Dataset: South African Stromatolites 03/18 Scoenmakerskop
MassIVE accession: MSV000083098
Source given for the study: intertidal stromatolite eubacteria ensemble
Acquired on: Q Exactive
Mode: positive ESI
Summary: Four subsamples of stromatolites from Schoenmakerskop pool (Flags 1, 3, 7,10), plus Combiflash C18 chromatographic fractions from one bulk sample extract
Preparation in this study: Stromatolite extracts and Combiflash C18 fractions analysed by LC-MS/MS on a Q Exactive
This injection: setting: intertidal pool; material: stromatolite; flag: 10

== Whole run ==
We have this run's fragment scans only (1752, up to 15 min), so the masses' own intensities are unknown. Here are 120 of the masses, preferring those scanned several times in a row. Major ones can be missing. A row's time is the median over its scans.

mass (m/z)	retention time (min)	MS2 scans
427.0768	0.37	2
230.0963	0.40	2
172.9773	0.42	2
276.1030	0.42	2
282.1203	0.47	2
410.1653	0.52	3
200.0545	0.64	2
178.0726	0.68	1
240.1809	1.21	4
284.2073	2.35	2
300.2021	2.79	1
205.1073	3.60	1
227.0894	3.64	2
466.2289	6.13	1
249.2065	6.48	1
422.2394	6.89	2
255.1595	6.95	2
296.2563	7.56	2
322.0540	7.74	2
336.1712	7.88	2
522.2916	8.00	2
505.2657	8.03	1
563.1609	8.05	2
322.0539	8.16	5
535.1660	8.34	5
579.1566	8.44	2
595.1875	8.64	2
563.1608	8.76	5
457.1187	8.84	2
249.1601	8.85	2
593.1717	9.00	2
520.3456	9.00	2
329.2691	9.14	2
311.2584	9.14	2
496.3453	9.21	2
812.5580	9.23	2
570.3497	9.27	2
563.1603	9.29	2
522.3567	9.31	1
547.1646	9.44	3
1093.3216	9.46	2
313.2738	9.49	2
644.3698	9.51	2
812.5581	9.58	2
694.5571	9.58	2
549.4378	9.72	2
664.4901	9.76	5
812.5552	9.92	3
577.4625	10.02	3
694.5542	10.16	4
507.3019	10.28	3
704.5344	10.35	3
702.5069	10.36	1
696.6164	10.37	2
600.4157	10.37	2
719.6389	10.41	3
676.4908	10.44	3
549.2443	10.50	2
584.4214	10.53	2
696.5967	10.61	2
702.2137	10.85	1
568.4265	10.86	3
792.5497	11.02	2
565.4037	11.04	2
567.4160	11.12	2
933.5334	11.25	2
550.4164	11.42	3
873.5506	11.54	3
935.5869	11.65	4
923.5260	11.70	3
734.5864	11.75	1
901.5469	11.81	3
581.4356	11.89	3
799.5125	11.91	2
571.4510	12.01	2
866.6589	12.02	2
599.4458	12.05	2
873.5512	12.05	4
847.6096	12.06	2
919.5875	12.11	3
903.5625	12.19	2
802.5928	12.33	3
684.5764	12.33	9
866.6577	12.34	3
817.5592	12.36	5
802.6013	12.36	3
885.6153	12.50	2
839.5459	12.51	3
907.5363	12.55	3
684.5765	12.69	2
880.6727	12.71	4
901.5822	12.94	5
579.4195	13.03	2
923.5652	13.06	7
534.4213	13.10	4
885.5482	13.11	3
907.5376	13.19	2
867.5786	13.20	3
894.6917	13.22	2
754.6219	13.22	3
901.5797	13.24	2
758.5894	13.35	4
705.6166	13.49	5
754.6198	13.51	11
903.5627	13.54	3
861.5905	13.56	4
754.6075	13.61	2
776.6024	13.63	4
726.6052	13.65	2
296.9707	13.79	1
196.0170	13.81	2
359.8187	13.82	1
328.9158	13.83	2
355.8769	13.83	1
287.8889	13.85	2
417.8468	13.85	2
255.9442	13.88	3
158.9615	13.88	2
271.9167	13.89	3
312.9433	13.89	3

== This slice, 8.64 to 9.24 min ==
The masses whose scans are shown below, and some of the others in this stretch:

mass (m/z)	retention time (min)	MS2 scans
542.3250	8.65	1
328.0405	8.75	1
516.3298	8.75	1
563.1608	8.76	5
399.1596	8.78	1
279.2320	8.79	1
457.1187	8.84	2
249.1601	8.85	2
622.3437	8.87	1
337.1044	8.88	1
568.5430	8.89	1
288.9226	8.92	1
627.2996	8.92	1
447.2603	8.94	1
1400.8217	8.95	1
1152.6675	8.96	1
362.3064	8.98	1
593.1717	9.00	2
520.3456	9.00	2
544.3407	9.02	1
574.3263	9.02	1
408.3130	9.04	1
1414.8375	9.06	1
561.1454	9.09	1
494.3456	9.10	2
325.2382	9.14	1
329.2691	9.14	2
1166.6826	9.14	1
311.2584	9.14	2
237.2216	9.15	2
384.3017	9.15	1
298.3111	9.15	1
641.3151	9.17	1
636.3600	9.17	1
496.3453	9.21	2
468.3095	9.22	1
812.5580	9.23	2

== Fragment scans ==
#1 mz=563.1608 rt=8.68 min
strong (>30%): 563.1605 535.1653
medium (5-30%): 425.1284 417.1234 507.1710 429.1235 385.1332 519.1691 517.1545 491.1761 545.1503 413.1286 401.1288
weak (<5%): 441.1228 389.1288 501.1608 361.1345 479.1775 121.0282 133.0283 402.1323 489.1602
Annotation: Mass differences fit H2O to 545.1503, CO to 535.1653, CO2 to 519.1691, CH2O2 to 517.1545. Tentative composition C36H23N2O5+.

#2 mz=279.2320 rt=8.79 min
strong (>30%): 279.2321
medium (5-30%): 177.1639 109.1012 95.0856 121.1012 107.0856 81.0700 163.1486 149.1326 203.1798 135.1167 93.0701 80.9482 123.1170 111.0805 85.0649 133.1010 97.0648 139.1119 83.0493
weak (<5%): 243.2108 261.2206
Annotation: Mass differences fit H2O to 261.2206, 2 H2O to 243.2108. Probably FA 18:3, C18H30O2, as [M+H]+.

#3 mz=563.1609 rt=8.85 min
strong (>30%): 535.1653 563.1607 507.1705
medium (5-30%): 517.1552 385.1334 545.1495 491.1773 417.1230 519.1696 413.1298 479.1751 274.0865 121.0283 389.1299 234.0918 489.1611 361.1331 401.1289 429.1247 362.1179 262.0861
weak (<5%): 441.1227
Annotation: Mass differences fit H2O to 545.1495, CO to 535.1653, CO2 to 519.1696, CH2O2 to 517.1552. Tentative composition C36H23N2O5+.

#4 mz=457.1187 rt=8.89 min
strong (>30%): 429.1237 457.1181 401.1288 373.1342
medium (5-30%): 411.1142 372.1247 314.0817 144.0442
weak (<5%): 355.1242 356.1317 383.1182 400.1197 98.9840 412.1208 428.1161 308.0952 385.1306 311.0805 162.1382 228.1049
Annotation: Mass differences fit CO to 429.1237, CH2O2 to 411.1142. Likely formula C29H16N2O4 ([M+H]+, ion C29H17N2O4+).

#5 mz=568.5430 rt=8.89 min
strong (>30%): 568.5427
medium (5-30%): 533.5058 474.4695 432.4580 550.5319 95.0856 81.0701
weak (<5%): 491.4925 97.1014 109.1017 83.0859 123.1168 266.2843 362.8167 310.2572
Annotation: Mass differences fit H2O to 550.5319, H2O + NH3 to 533.5058. Tentative composition C34H70N3O3+.

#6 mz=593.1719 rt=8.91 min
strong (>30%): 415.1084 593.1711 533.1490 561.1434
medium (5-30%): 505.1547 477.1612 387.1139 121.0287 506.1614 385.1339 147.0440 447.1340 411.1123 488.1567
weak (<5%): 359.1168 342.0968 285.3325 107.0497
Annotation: Mass differences fit CH4O to 561.1434, C2H4O2 to 533.1490. Tentative composition C37H25N2O6+.

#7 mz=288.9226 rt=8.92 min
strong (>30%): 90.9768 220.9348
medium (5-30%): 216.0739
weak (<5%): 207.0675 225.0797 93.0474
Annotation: Likely inorganic or metal-containing ion.

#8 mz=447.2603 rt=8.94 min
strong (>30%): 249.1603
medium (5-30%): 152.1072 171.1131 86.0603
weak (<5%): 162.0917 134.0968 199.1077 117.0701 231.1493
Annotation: Small ions: 171.1131 C8H15N2O2+, 152.1072 C9H14NO+, 86.0603 C4H8NO+. Formula candidates: C23H35N4O5+, score 0.26. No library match.

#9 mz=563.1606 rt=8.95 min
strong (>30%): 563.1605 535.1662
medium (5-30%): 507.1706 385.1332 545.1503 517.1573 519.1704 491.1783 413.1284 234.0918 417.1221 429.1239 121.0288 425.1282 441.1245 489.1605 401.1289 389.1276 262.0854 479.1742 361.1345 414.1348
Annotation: Mass differences fit H2O to 545.1503, CO to 535.1662, CO2 to 519.1704. Tentative composition C36H23N2O5+.

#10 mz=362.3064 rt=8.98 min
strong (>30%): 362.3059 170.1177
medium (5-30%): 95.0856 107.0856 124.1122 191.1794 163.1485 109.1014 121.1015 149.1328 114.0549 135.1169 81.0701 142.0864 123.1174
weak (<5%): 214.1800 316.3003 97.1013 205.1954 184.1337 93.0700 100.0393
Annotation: Composition C23H40NO2+; not identified further.

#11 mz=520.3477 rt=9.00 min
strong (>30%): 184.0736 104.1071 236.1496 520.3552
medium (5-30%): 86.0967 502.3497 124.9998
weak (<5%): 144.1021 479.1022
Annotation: Small ions: 104.1071 C5H14NO+, 86.0967 C5H12N+. Commonly read as 104.1071 (choline), though other structures fit. No formula scored well. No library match.

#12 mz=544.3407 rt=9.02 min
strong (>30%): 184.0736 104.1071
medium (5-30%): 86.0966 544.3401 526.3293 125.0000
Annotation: Fragments are those of a lysophosphatidylcholine. Mass fits LPC 20:4, C28H50NO7P, as [M+H]+.

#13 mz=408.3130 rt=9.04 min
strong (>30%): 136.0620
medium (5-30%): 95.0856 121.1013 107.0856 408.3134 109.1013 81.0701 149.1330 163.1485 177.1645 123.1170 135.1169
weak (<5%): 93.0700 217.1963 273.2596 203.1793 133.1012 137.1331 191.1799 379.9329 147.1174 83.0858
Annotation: Likely formula C25H37N5 ([M+H]+, ion C25H38N5+).
Possible structures for C25H37N5 [M+H]+ (probability):
  C=C1CCC2C(C)(C)CCCC2(C)C1CCC(C)=CCn1cnc2ncnc(N)c21 (in silico) (7%)
  CC(C)=CCCC(C)=CCCC(C)=CCCC(C)=CCn1cnc2ncnc(N)c21 (5%)
  CC(=CCn1cnc2ncnc(N)c21)CCC1(C)C(C)CCC2(C)C(C)=CCCC21 (in silico) (4%)
  CC(=CCn1cnc2ncnc(N)c21)CCC1(C)C2=CCCC(C)(C)C2CCC1C (in silico) (3%)
  something else (81%)

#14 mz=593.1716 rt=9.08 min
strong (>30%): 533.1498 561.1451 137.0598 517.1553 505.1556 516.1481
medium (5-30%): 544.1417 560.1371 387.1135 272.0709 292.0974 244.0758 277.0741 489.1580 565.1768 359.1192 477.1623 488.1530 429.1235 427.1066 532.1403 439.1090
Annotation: Mass differences fit CO to 565.1768, CH4O to 561.1451, C2H4O2 to 533.1498. Tentative composition C37H25N2O6+.

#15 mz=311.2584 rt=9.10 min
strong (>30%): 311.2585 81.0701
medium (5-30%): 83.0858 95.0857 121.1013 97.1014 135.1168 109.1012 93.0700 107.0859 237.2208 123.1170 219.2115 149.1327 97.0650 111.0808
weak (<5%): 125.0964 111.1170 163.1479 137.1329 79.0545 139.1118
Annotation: Composition C19H35O3+; not identified further. Likely class: Glycerolipids.

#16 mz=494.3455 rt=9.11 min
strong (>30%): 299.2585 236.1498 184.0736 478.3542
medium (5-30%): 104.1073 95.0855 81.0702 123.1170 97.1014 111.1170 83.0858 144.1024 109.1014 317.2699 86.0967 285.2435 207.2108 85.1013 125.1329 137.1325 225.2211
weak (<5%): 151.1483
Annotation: lyso-DGTS or lyso-DGTA betaine lipid; LDGTS 18:4; C28H47NO6; [M+H]+.

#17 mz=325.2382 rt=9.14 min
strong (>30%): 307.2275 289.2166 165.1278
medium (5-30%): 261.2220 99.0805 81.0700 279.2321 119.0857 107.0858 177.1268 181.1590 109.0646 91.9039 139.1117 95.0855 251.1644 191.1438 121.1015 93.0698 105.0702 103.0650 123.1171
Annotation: Likely formula C19H32O4 ([M+H]+, ion C19H33O4+).

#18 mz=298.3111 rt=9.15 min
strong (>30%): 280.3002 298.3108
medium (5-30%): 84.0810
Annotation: Mass differences fit H2O to 280.3002. Likely formula C19H39NO ([M+H]+, ion C19H40NO+).

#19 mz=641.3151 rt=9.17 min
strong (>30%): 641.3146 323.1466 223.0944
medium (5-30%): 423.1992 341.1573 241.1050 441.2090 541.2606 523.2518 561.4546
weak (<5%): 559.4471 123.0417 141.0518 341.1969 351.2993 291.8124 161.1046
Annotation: Likely formula C30H50O13 ([M+Na]+, ion C30H50NaO13+). Likely class: Carboxylic acids and derivatives.

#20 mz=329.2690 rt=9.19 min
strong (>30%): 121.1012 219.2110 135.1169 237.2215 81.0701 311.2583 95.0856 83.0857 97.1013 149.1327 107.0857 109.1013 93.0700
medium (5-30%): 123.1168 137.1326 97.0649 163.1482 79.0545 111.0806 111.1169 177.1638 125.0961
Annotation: Composition C19H37O4+; not identified further. Likely class: Glycerolipids.

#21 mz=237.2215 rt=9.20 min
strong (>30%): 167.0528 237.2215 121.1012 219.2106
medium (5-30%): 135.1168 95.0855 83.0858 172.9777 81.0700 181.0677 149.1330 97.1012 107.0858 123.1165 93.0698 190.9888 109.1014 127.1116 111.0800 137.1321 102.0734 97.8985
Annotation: Mass differences fit H2O to 219.2106. Composition C16H29O+; not identified further. Possibly formed in the source.

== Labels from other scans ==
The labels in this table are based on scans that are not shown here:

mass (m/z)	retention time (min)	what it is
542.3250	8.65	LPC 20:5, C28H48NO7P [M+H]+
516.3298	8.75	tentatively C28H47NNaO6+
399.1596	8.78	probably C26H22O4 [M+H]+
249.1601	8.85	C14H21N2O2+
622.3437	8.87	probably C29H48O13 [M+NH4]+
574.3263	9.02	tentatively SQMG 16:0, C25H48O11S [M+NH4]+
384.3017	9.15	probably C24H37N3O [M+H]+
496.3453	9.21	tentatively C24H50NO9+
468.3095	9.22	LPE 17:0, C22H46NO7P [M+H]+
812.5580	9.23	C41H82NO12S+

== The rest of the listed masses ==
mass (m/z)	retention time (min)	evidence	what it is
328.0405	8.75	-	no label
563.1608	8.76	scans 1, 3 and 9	tentatively C36H23N2O5+
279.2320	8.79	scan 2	likely FA 18:3, C18H30O2 [M+H]+
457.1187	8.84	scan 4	probably C29H16N2O4 [M+H]+
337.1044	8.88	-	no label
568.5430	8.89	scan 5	tentatively C34H70N3O3+
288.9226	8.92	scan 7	probably an inorganic or metal-containing ion
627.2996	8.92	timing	probably [M+Na]+ of the molecule that gives 622.3437 (C29H48O13)
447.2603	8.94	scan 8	no label
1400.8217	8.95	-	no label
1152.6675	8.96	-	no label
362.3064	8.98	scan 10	C23H40NO2+
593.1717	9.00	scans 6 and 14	tentatively C37H25N2O6+
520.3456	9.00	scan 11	no label
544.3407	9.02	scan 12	LPC 20:4, C28H50NO7P [M+H]+
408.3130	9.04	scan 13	probably C25H37N5 [M+H]+
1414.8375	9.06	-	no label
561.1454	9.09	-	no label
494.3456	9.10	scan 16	LDGTS 18:4, C28H47NO6 [M+H]+
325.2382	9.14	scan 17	probably C19H32O4 [M+H]+
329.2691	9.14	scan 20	C19H37O4+
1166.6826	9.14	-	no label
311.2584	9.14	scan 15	C19H35O3+
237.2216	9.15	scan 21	C16H29O+
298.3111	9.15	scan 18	probably C19H39NO [M+H]+
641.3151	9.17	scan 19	probably C30H50O13 [M+Na]+
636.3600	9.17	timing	probably [M+NH4]+ of the molecule that gives 641.3151 (C30H50O13)

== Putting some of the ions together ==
- At 8.87 min, 2 masses probably come from one molecule, C29H48O13: 622.3437 [M+NH4]+ and 627.2996 [M+Na]+.
- At 9.17 min, 2 masses probably come from one molecule, C30H50O13: 641.3151 [M+Na]+ and 636.3600 [M+NH4]+.